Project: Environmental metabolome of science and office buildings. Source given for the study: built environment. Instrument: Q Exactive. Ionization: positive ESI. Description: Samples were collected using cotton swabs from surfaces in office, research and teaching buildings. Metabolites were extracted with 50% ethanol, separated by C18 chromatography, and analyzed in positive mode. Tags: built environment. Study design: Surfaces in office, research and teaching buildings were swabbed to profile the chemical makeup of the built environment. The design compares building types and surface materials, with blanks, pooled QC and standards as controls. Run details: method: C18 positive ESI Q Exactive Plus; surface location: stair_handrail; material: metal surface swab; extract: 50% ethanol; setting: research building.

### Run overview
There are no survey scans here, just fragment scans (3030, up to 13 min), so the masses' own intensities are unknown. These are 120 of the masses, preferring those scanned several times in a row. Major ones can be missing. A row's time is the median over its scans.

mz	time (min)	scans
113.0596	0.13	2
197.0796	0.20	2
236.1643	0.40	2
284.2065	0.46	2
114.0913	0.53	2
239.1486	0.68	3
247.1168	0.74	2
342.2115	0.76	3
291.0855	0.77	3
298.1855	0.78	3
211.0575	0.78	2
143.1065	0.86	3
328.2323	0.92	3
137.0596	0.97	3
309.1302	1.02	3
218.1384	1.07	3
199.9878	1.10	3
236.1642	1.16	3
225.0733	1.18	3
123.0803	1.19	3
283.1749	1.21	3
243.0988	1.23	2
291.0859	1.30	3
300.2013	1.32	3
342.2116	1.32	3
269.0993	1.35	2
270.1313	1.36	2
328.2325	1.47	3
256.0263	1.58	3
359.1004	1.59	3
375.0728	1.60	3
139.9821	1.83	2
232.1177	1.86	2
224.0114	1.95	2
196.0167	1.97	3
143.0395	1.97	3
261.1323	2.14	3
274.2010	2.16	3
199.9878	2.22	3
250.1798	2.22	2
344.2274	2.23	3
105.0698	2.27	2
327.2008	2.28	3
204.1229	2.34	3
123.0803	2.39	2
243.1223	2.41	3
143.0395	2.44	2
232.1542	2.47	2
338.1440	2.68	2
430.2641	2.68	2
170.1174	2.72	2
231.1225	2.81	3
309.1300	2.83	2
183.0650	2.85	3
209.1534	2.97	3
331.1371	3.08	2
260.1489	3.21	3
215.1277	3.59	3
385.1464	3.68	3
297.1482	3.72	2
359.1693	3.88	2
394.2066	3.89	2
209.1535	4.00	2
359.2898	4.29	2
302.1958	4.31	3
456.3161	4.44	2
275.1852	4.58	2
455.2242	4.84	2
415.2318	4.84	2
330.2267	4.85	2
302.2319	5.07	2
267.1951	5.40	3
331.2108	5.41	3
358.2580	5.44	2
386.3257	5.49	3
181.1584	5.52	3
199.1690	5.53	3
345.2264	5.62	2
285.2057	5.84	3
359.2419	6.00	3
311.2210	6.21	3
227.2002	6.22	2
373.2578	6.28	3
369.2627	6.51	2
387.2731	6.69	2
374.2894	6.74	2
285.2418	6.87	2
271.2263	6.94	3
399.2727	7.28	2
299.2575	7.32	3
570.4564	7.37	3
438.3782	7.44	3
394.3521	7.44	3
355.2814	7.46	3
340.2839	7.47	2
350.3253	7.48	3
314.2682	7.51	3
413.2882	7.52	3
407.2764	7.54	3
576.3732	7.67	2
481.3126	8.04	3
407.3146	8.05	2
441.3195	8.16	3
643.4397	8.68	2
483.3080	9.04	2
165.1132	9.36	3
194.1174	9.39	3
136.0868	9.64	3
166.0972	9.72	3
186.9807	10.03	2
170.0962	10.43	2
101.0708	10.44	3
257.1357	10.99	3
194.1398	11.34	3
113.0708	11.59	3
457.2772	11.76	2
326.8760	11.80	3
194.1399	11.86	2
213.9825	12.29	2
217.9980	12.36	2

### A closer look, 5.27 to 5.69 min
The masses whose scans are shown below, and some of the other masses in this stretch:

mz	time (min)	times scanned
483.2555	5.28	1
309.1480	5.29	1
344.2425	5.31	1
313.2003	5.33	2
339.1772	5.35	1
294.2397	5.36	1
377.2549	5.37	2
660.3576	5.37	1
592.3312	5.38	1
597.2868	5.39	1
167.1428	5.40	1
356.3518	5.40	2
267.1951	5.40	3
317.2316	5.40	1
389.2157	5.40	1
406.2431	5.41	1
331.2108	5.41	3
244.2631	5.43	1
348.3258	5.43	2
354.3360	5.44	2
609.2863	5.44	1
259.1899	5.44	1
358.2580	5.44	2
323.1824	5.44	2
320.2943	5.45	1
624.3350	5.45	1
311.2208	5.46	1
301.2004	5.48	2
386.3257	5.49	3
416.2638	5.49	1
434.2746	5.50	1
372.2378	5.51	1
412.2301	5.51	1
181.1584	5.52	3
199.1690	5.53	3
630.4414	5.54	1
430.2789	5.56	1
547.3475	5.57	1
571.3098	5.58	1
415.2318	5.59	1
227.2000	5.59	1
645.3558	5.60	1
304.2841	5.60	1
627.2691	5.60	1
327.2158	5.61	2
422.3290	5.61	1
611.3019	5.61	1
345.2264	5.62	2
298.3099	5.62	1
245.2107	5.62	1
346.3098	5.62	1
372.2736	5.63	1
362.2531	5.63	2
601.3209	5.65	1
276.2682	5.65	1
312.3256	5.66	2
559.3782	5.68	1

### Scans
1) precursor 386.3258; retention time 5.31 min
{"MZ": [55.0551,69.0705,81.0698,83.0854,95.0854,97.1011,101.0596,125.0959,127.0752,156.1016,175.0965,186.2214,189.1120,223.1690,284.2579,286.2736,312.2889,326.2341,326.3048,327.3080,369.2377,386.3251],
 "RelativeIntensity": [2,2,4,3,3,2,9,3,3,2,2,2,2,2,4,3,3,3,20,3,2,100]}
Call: Tentative composition C22H44NO4+. Estimated probability 0.82.
Annotated peaks:
  55.0551 = C4H7+
  69.0705 = C5H9+
  81.0698 = C6H9+
  83.0854 = C6H11+
  95.0854 = C7H11+
  97.1011 = C7H13+
  101.0596 = C5H9O2+
  125.0959 = C8H13O+
  127.0752 = C7H11O2+
  156.1016 = C8H14NO2+
  175.0965 = C8H15O4+
  186.2214 = C12H28N+
  189.1120 = C9H17O4+
  284.2579 = C17H34NO2+
  286.2736 = C17H36NO2+
  312.2889 = C19H38NO2+ loss of C3H6O2
  326.3048 = C20H40NO2+ loss of C2H4O2
  386.3251 = C22H44NO4+ precursor

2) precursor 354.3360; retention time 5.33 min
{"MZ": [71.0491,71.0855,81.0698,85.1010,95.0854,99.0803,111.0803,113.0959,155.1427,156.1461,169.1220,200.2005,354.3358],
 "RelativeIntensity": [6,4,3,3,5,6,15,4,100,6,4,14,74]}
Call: Tentative composition C22H44NO2+. Estimated probability 0.82.
Annotated peaks:
  71.0491 = C4H7O+
  95.0854 = C7H11+
  99.0803 = C6H11O+
  111.0803 = C7H11O+
  155.1427 = C10H19O+
  169.1220 = C10H17O2+
  200.2005 = C12H26NO+
  354.3358 = C22H44NO2+ precursor

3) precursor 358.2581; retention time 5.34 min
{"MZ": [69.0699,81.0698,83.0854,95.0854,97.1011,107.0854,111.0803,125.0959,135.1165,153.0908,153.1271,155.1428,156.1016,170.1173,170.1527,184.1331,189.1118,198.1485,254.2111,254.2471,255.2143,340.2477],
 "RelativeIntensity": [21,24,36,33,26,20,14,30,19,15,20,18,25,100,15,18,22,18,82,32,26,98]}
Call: Tentative composition C19H36NO5+. A better scan would help confirm this. Estimated probability 0.76.
Annotated peaks:
  69.0699 = C5H9+
  81.0698 = C6H9+
  83.0854 = C6H11+
  95.0854 = C7H11+
  97.1011 = C7H13+
  107.0854 = C8H11+
  111.0803 = C7H11O+
  125.0959 = C8H13O+
  135.1165 = C10H15+
  153.0908 = C9H13O2+
  153.1271 = C10H17O+
  155.1428 = C10H19O+
  156.1016 = C8H14NO2+
  170.1173 = C9H16NO2+
  184.1331 = C10H18NO2+
  189.1118 = C9H17O4+
  198.1485 = C11H20NO2+
  254.2111 = C15H28NO2+
  254.2471 = C16H32NO+
  340.2477 = C19H34NO4+ loss of H2O

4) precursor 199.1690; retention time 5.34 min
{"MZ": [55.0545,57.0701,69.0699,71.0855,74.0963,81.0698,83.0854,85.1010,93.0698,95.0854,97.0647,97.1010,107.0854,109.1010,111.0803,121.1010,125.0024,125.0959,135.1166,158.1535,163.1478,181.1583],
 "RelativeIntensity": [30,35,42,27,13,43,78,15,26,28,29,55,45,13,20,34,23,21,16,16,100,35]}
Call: Composition C12H23O2+; not identified further. Estimated probability 1.00.
Annotated peaks:
  55.0545 = C4H7+
  57.0701 = C4H9+
  69.0699 = C5H9+
  71.0855 = C5H11+
  81.0698 = C6H9+
  83.0854 = C6H11+
  85.1010 = C6H13+
  93.0698 = C7H9+
  95.0854 = C7H11+
  97.0647 = C6H9O+
  97.1010 = C7H13+
  107.0854 = C8H11+
  109.1010 = C8H13+ loss of C4H10O2
  111.0803 = C7H11O+ loss of C5H12O
  121.1010 = C9H13+
  125.0959 = C8H13O+ loss of C4H10O
  135.1166 = C10H15+
  163.1478 = C12H19+ loss of 2 H2O
  181.1583 = C12H21O+ loss of H2O

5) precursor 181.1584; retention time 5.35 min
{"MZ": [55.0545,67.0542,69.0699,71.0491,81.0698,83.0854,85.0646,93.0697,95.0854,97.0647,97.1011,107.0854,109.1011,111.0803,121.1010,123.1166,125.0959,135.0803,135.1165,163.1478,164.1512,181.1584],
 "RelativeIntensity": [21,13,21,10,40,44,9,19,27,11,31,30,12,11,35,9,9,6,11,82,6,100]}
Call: Composition C12H21O+; not identified further. Estimated probability 1.00.
Annotated peaks:
  55.0545 = C4H7+
  67.0542 = C5H7+
  69.0699 = C5H9+
  71.0491 = C4H7O+
  81.0698 = C6H9+
  83.0854 = C6H11+ loss of C6H10O
  85.0646 = C5H9O+ loss of C7H12
  93.0697 = C7H9+ loss of C5H12O
  95.0854 = C7H11+ loss of C5H10O
  97.0647 = C6H9O+ loss of C6H12
  97.1011 = C7H13+ loss of C5H8O
  107.0854 = C8H11+ loss of C4H10O
  109.1011 = C8H13+ loss of C4H8O
  111.0803 = C7H11O+ loss of C5H10
  121.1010 = C9H13+ loss of C3H8O
  123.1166 = C9H15+ loss of C3H6O
  125.0959 = C8H13O+ loss of C4H8
  135.1165 = C10H15+ loss of C2H6O
  163.1478 = C12H19+ loss of H2O
  181.1584 = C12H21O+ precursor

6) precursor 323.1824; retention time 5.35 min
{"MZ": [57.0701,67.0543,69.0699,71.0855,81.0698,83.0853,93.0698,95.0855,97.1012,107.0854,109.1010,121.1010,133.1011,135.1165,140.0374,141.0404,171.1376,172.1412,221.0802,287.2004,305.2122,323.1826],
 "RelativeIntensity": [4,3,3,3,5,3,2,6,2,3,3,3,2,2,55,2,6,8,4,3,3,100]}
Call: C16H28NaO5+; most likely C16H28O5 as [M+Na]+. No structure assigned.

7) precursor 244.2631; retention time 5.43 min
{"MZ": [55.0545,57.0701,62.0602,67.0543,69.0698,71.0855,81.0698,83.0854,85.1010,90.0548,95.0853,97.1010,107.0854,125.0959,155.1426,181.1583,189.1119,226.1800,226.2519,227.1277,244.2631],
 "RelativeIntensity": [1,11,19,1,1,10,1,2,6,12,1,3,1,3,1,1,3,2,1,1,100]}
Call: C15H34NO+; most likely C15H33NO as [M+H]+. No structure assigned. Estimated probability 0.95.
Annotated peaks:
  57.0701 = C4H9+
  62.0602 = C2H8NO+
  67.0543 = C5H7+
  71.0855 = C5H11+
  81.0698 = C6H9+
  83.0854 = C6H11+
  85.1010 = C6H13+
  95.0853 = C7H11+
  97.1010 = C7H13+
  244.2631 = C15H34NO+ precursor
Candidates for C15H33NO [M+H]+, with the chance of each:
  2-(tridecan-2-ylamino)ethanol, CCCCCCCCCCCC(C)NCCO (23%)
  not listed (77%)

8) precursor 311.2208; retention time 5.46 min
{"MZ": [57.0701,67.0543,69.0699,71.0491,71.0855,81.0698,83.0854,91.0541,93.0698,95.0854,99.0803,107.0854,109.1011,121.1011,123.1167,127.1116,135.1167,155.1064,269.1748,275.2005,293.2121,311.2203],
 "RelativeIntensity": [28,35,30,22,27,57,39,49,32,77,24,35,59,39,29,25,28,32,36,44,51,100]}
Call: Level 3: related to the [M+H-H2O]+ ion of 8-hydroxy-8-(3-octyloxiran-2-yl)octanoic acid, CCCCCCCCC1OC1C(O)CCCCCCC(=O)O, with +O -H2 (+13.9793 Da). (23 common, 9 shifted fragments) That gives C18H31O4+. Probably CH2 oxidized to a carbonyl; the site is not known. Treat the relationship as a lead only.
Annotated peaks:
  57.0701 = C4H9+
  67.0543 = C5H7+
  69.0699 = C5H9+
  71.0491 = C4H7O+
  71.0855 = C5H11+
  81.0698 = C6H9+
  83.0854 = C6H11+
  93.0698 = C7H9+
  95.0854 = C7H11+
  99.0803 = C6H11O+
  107.0854 = C8H11+
  109.1011 = C8H13+
  121.1011 = C9H13+
  123.1167 = C9H15+
  135.1167 = C10H15+
  155.1064 = C9H15O2+
  275.2005 = C18H27O2+ loss of 2 H2O
  311.2203 = C18H31O4+ precursor

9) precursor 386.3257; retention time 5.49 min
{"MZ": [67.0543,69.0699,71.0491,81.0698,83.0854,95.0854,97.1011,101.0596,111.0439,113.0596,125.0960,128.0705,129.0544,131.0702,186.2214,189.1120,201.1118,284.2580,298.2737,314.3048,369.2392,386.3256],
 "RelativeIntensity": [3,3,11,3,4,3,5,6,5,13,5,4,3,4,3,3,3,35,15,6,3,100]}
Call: Tentative composition C22H44NO4+. Estimated probability 0.63.
Annotated peaks:
  67.0543 = C5H7+
  69.0699 = C5H9+
  71.0491 = C4H7O+
  81.0698 = C6H9+
  83.0854 = C6H11+
  95.0854 = C7H11+
  97.1011 = C7H13+
  101.0596 = C5H9O2+
  111.0439 = C6H7O2+
  113.0596 = C6H9O2+
  125.0960 = C8H13O+
  128.0705 = C6H10NO2+
  129.0544 = C6H9O3+
  131.0702 = C6H11O3+
  186.2214 = C12H28N+
  189.1120 = C9H17O4+
  201.1118 = C10H17O4+
  284.2580 = C17H34NO2+
  298.2737 = C18H36NO2+ loss of C4H8O2
  314.3048 = C19H40NO2+ loss of C3H4O2
  386.3256 = C22H44NO4+ precursor

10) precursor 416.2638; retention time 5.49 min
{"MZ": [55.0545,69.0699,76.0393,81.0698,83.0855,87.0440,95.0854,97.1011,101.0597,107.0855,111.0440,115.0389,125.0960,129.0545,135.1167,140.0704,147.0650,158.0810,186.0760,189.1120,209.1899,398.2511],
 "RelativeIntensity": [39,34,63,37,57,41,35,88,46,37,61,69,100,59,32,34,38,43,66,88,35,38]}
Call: C21H38NO7+; most likely C21H37NO7 as [M+H]+. No structure assigned. Estimated probability 0.87.
Annotated peaks:
  55.0545 = C4H7+
  69.0699 = C5H9+
  76.0393 = C2H6NO2+
  81.0698 = C6H9+
  83.0855 = C6H11+
  87.0440 = C4H7O2+
  95.0854 = C7H11+
  97.1011 = C7H13+
  101.0597 = C5H9O2+
  107.0855 = C8H11+
  111.0440 = C6H7O2+
  115.0389 = C5H7O3+
  125.0960 = C8H13O+
  129.0545 = C6H9O3+
  135.1167 = C10H15+
  140.0704 = C7H10NO2+
  147.0650 = C6H11O4+
  158.0810 = C7H12NO3+
  186.0760 = C8H12NO4+
  189.1120 = C9H17O4+
  209.1899 = C14H25O+

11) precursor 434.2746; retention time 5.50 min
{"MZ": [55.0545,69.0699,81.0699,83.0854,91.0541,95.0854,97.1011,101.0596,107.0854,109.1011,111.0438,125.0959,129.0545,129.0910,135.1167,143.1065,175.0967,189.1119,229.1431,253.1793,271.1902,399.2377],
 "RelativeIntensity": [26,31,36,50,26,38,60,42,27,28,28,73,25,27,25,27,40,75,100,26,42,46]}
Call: Tentative composition C21H40NO8+. Estimated probability 0.57.
Annotated peaks:
  55.0545 = C4H7+
  69.0699 = C5H9+
  81.0699 = C6H9+
  83.0854 = C6H11+
  91.0541 = C7H7+
  95.0854 = C7H11+
  97.1011 = C7H13+
  101.0596 = C5H9O2+
  107.0854 = C8H11+
  109.1011 = C8H13+
  111.0438 = C6H7O2+
  125.0959 = C8H13O+
  129.0545 = C6H9O3+
  129.0910 = C7H13O2+
  135.1167 = C10H15+
  143.1065 = C8H15O2+
  175.0967 = C8H15O4+
  189.1119 = C9H17O4+
  229.1431 = C12H21O4+
  253.1793 = C15H25O3+
  271.1902 = C15H27O4+
  399.2377 = C21H35O7+ loss of H2O + NH3

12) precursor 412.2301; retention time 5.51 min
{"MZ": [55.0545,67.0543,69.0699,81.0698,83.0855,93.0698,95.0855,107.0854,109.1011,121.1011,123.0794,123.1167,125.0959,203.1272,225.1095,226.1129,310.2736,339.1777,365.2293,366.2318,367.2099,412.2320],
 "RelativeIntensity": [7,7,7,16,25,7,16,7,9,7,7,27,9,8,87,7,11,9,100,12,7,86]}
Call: Low-mass fragments fit 125.0959 C8H13O+, 123.1167 C9H15+, 121.1011 C9H13+, 109.1011 C8H13+, 107.0854 C8H11+, 95.0855 C7H11+, 93.0698 C7H9+, 83.0855 C6H11+, 81.0698 C6H9+, 69.0699 C5H9+, 67.0543 C5H7+, 55.0545 C4H7+. Ranked ion formulas (unconfirmed): C19H35NNaO7+, score 0.16.

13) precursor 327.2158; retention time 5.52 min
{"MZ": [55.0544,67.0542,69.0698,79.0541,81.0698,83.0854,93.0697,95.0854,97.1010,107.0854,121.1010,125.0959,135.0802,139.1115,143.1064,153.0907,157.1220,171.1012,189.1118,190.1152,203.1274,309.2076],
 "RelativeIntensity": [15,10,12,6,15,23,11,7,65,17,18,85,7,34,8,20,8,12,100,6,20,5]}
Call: Tentative composition C18H31O5+. Estimated probability 0.82.
Annotated peaks:
  55.0544 = C4H7+
  67.0542 = C5H7+
  69.0698 = C5H9+
  79.0541 = C6H7+
  81.0698 = C6H9+
  83.0854 = C6H11+
  93.0697 = C7H9+
  95.0854 = C7H11+
  97.1010 = C7H13+
  107.0854 = C8H11+
  121.1010 = C9H13+
  125.0959 = C8H13O+
  135.0802 = C9H11O+
  139.1115 = C9H15O+
  143.1064 = C8H15O2+
  153.0907 = C9H13O2+
  157.1220 = C9H17O2+
  171.1012 = C9H15O3+
  189.1118 = C9H17O4+
  203.1274 = C10H19O4+

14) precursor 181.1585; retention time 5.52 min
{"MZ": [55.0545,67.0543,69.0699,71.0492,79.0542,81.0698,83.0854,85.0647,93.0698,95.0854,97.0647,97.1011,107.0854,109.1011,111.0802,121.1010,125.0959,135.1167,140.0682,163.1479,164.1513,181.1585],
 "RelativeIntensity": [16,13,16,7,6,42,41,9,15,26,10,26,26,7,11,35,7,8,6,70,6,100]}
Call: Composition C12H21O+; not identified further. Estimated probability 1.00.
Annotated peaks:
  55.0545 = C4H7+
  67.0543 = C5H7+
  69.0699 = C5H9+
  71.0492 = C4H7O+
  79.0542 = C6H7+
  81.0698 = C6H9+
  83.0854 = C6H11+ loss of C6H10O
  85.0647 = C5H9O+ loss of C7H12
  93.0698 = C7H9+ loss of C5H12O
  95.0854 = C7H11+ loss of C5H10O
  97.0647 = C6H9O+ loss of C6H12
  97.1011 = C7H13+ loss of C5H8O
  107.0854 = C8H11+ loss of C4H10O
  109.1011 = C8H13+ loss of C4H8O
  111.0802 = C7H11O+ loss of C5H10
  121.1010 = C9H13+ loss of C3H8O
  125.0959 = C8H13O+ loss of C4H8
  135.1167 = C10H15+ loss of C2H6O
  163.1479 = C12H19+ loss of H2O
  181.1585 = C12H21O+ precursor

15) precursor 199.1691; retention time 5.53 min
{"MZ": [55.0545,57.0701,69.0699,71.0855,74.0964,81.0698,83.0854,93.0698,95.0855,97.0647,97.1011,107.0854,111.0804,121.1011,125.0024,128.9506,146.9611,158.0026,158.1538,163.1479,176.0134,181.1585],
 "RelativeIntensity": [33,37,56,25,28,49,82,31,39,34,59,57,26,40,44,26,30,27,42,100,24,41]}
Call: Composition C12H23O2+; not identified further. Estimated probability 1.00.
Annotated peaks:
  55.0545 = C4H7+
  57.0701 = C4H9+
  69.0699 = C5H9+
  71.0855 = C5H11+
  81.0698 = C6H9+
  83.0854 = C6H11+
  93.0698 = C7H9+
  95.0855 = C7H11+
  97.0647 = C6H9O+
  97.1011 = C7H13+
  107.0854 = C8H11+
  111.0804 = C7H11O+ loss of C5H12O
  121.1011 = C9H13+
  163.1479 = C12H19+ loss of 2 H2O
  181.1585 = C12H21O+ loss of H2O
Candidates, with the chance of each:
  5-Dodecanolide, CCCCCCCC1CCCC(=O)O1 as [M+H]+ (9%)
  3-hydroxylauric acid, CCCCCCCCCC(O)CC(=O)O as [M+H-H2O]+ (6%)
  12-Hydroxy lauric acid, O=C(O)CCCCCCCCCCCO as [M+H-H2O]+ (4%)
  not listed (81%)

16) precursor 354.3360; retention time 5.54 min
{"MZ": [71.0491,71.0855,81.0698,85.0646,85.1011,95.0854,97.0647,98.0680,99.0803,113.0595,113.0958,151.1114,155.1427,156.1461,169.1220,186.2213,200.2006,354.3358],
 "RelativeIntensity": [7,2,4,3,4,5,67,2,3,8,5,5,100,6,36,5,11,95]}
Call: Tentative composition C22H44NO2+. Estimated probability 0.80.
Annotated peaks:
  71.0491 = C4H7O+
  81.0698 = C6H9+
  95.0854 = C7H11+
  97.0647 = C6H9O+
  113.0595 = C6H9O2+
  113.0958 = C7H13O+
  151.1114 = C10H15O+
  155.1427 = C10H19O+
  169.1220 = C10H17O2+
  186.2213 = C12H28N+
  200.2006 = C12H26NO+
  354.3358 = C22H44NO2+ precursor

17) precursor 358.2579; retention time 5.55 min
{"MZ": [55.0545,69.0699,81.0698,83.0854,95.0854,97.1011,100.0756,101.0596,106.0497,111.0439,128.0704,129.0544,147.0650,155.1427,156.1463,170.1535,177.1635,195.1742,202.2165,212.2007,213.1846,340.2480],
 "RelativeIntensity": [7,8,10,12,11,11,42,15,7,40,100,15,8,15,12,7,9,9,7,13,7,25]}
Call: Composition C19H36NO5+; not identified further. Estimated probability 1.00.
Annotated peaks:
  55.0545 = C4H7+
  69.0699 = C5H9+
  81.0698 = C6H9+
  83.0854 = C6H11+
  95.0854 = C7H11+
  97.1011 = C7H13+
  101.0596 = C5H9O2+
  111.0439 = C6H7O2+
  129.0544 = C6H9O3+
  147.0650 = C6H11O4+
  155.1427 = C10H19O+
  170.1535 = C10H20NO+
  177.1635 = C13H21+
  195.1742 = C13H23O+
  202.2165 = C12H28NO+
  212.2007 = C13H26NO+
  213.1846 = C13H25O2+
  340.2480 = C19H34NO4+ loss of H2O

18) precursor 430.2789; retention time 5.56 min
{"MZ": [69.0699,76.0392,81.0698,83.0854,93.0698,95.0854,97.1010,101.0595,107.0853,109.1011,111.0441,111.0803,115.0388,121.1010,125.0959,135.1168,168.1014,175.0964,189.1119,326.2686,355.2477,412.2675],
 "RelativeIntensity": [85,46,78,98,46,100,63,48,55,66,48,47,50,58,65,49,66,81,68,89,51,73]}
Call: C22H40NO7+; most likely C22H39NO7 as [M+H]+. No structure assigned. Estimated probability 0.81.
Annotated peaks:
  69.0699 = C5H9+
  76.0392 = C2H6NO2+
  81.0698 = C6H9+
  83.0854 = C6H11+
  93.0698 = C7H9+
  95.0854 = C7H11+
  97.1010 = C7H13+
  101.0595 = C5H9O2+
  107.0853 = C8H11+
  109.1011 = C8H13+
  111.0441 = C6H7O2+
  111.0803 = C7H11O+
  115.0388 = C5H7O3+
  121.1010 = C9H13+
  125.0959 = C8H13O+
  135.1168 = C10H15+
  168.1014 = C9H14NO2+
  175.0964 = C8H15O4+
  189.1119 = C9H17O4+
  326.2686 = C19H36NO3+
  355.2477 = C20H35O5+ loss of C2H5NO2
  412.2675 = C22H38NO6+ loss of H2O

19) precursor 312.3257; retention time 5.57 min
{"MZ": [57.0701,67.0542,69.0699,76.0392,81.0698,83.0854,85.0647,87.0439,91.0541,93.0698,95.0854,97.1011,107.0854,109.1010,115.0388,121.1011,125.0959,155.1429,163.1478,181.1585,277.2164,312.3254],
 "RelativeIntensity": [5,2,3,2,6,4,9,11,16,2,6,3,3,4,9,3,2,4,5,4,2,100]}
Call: Tentative composition C20H42NO+. A better scan would help confirm this. Estimated probability 0.88.
Annotated peaks:
  57.0701 = C4H9+
  67.0542 = C5H7+
  69.0699 = C5H9+
  81.0698 = C6H9+
  83.0854 = C6H11+
  85.0647 = C5H9O+
  93.0698 = C7H9+
  95.0854 = C7H11+
  97.1011 = C7H13+
  107.0854 = C8H11+
  109.1010 = C8H13+
  121.1011 = C9H13+
  125.0959 = C8H13O+
  155.1429 = C10H19O+
  163.1478 = C12H19+
  312.3254 = C20H42NO+ precursor

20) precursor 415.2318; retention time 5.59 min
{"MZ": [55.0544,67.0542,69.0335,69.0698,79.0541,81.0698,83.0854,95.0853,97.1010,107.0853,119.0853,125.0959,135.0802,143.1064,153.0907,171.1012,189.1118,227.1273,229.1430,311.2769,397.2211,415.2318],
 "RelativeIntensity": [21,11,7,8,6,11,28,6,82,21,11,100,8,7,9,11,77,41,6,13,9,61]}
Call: Composition C21H35O8+; not identified further. Estimated probability 0.94.
Annotated peaks:
  55.0544 = C4H7+
  67.0542 = C5H7+
  69.0335 = C4H5O+
  69.0698 = C5H9+
  79.0541 = C6H7+
  81.0698 = C6H9+
  83.0854 = C6H11+
  95.0853 = C7H11+
  97.1010 = C7H13+
  107.0853 = C8H11+
  119.0853 = C9H11+
  125.0959 = C8H13O+
  135.0802 = C9H11O+
  143.1064 = C8H15O2+
  153.0907 = C9H13O2+
  171.1012 = C9H15O3+
  189.1118 = C9H17O4+
  227.1273 = C12H19O4+
  229.1430 = C12H21O4+
  397.2211 = C21H33O7+ loss of H2O
  415.2318 = C21H35O8+ precursor

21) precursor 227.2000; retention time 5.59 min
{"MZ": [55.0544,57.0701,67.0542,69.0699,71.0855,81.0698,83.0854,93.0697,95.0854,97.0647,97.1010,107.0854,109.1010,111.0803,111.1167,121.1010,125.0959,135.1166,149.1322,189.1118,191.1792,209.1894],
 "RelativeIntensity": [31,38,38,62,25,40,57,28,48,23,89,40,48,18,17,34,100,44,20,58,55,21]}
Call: Composition C14H27O2+; not identified further. Estimated probability 1.00.
Annotated peaks:
  55.0544 = C4H7+
  57.0701 = C4H9+
  67.0542 = C5H7+
  69.0699 = C5H9+
  71.0855 = C5H11+
  81.0698 = C6H9+
  83.0854 = C6H11+
  93.0697 = C7H9+
  95.0854 = C7H11+
  97.0647 = C6H9O+
  97.1010 = C7H13+
  107.0854 = C8H11+
  109.1010 = C8H13+
  111.0803 = C7H11O+
  111.1167 = C8H15+
  121.1010 = C9H13+
  125.0959 = C8H13O+
  149.1322 = C11H17+
  191.1792 = C14H23+ loss of 2 H2O
  209.1894 = C14H25O+ loss of H2O

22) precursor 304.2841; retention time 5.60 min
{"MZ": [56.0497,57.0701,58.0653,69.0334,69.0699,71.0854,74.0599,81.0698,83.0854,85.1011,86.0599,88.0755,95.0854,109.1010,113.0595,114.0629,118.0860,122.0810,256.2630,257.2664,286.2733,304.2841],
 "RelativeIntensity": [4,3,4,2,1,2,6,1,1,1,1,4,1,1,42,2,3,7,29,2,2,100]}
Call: Composition C17H38NO3+; not identified further. Estimated probability 0.99.
Annotated peaks:
  56.0497 = C3H6N+
  57.0701 = C4H9+
  58.0653 = C3H8N+
  71.0854 = C5H11+
  74.0599 = C3H8NO+
  88.0755 = C4H10NO+
  113.0595 = C6H9O2+
  118.0860 = C5H12NO2+
  122.0810 = C4H12NO3+
  256.2630 = C16H34NO+ loss of CH4O2
  286.2733 = C17H36NO2+ loss of H2O
  304.2841 = C17H38NO3+ precursor

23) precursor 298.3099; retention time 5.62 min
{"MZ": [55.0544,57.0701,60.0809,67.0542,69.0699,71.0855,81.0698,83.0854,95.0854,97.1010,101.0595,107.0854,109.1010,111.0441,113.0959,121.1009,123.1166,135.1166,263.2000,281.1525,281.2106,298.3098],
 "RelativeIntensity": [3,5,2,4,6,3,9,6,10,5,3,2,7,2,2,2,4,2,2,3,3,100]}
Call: Composition C19H40NO+; not identified further. Estimated probability 0.99.
Annotated peaks:
  55.0544 = C4H7+
  57.0701 = C4H9+
  60.0809 = C3H10N+
  67.0542 = C5H7+
  69.0699 = C5H9+
  71.0855 = C5H11+
  81.0698 = C6H9+
  83.0854 = C6H11+
  95.0854 = C7H11+
  97.1010 = C7H13+
  107.0854 = C8H11+
  109.1010 = C8H13+
  113.0959 = C7H13O+
  121.1009 = C9H13+
  123.1166 = C9H15+
  135.1166 = C10H15+
  298.3098 = C19H40NO+ precursor

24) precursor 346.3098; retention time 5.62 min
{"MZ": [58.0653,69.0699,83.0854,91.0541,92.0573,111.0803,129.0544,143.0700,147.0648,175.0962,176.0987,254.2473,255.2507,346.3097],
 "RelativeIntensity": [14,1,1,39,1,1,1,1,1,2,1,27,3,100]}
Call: Likely CC(=O)CCCCCCCCCCCC[N+](C)(C)Cc1ccccc1 or a close isomer (C23H40NO, [M]+). Estimated probability 0.70.
Annotated peaks:
  58.0653 = C3H8N+
  91.0541 = C7H7+
  254.2473 = C16H32NO+ loss of C7H8
  346.3097 = C23H40NO+ precursor

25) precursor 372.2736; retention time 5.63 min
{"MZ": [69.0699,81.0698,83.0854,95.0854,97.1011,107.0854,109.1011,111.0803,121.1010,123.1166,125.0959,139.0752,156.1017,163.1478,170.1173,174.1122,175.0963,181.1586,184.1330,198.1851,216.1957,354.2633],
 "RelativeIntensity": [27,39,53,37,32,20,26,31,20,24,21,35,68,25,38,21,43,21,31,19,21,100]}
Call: C20H38NO5+; most likely C20H37NO5 as [M+H]+. No structure assigned. Estimated probability 0.84.
Annotated peaks:
  69.0699 = C5H9+
  81.0698 = C6H9+
  83.0854 = C6H11+
  95.0854 = C7H11+
  97.1011 = C7H13+
  107.0854 = C8H11+
  109.1011 = C8H13+
  111.0803 = C7H11O+
  121.1010 = C9H13+
  123.1166 = C9H15+
  125.0959 = C8H13O+
  139.0752 = C8H11O2+
  156.1017 = C8H14NO2+
  163.1478 = C12H19+
  170.1173 = C9H16NO2+
  174.1122 = C8H16NO3+
  175.0963 = C8H15O4+
  181.1586 = C12H21O+
  184.1330 = C10H18NO2+
  198.1851 = C12H24NO+
  216.1957 = C12H26NO2+
  354.2633 = C20H36NO4+ loss of H2O

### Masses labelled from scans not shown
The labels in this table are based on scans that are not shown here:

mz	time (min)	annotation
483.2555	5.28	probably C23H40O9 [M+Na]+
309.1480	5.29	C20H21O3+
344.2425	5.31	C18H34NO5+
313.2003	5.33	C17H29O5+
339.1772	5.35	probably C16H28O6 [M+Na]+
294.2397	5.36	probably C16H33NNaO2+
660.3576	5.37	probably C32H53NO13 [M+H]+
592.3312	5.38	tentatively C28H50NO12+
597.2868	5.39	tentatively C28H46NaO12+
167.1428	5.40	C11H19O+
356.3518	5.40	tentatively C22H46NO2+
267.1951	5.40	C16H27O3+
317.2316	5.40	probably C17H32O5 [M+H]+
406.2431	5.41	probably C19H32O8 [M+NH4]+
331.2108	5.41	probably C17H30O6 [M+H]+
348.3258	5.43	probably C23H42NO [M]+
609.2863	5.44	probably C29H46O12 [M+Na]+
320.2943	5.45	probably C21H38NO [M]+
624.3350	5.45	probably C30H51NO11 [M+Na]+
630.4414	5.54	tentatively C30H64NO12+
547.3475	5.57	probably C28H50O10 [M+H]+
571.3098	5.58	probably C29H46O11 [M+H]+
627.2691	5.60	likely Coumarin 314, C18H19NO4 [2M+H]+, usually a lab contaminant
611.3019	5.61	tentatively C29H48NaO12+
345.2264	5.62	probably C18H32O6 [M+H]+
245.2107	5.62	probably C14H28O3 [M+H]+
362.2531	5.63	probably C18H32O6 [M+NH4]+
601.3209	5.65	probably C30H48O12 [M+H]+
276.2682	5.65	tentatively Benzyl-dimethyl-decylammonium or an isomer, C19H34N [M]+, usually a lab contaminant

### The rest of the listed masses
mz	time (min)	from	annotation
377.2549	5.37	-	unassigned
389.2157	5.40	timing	probably [M+H]+ of the molecule that gives 406.2431 (C19H32O8)
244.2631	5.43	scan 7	probably C15H33NO [M+H]+
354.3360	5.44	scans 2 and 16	tentatively C22H44NO2+
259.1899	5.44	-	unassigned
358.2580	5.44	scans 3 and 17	tentatively C19H36NO5+
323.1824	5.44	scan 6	probably C16H28O5 [M+Na]+
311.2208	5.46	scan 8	C18H31O4+
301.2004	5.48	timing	probably [M+H]+ of the molecule that gives 323.1824 (C16H28O5)
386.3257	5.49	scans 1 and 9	tentatively C22H44NO4+
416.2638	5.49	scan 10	probably C21H37NO7 [M+H]+
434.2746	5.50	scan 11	tentatively C21H40NO8+
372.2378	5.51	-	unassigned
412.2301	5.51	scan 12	unassigned
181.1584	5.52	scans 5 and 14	C12H21O+
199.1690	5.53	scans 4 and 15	C12H23O2+
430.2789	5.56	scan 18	probably C22H39NO7 [M+H]+
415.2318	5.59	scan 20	C21H35O8+
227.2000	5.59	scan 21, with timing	probably [M+H-H2O]+ of the molecule that gives 245.2107 (C14H28O3)
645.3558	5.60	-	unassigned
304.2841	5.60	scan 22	C17H38NO3+
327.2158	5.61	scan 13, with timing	probably [M+H-H2O]+ of the molecule that gives 345.2264 (C18H32O6)
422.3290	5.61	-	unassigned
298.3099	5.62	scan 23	C19H40NO+
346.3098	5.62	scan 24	likely CC(=O)CCCCCCCCCCCC[N+](C)(C)Cc1ccccc1 or an isomer, C23H40NO [M]+, usually a lab contaminant
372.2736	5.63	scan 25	probably C20H37NO5 [M+H]+
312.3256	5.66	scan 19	tentatively C20H42NO+
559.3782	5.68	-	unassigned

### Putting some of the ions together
- At 5.41 min, 2 masses probably come from one molecule, C19H32O8: 406.2431 [M+NH4]+ and 389.2157 [M+H]+.
- At 5.44 min, 2 masses probably come from one molecule, C16H28O5: 323.1824 [M+Na]+ and 301.2004 [M+H]+.
- At 5.62 min, 2 masses probably come from one molecule, C18H32O6: 345.2264 [M+H]+ and 327.2158 [M+H-H2O]+.
- At 5.62 min, 2 masses probably come from one molecule, C14H28O3: 245.2107 [M+H]+ and 227.2000 [M+H-H2O]+.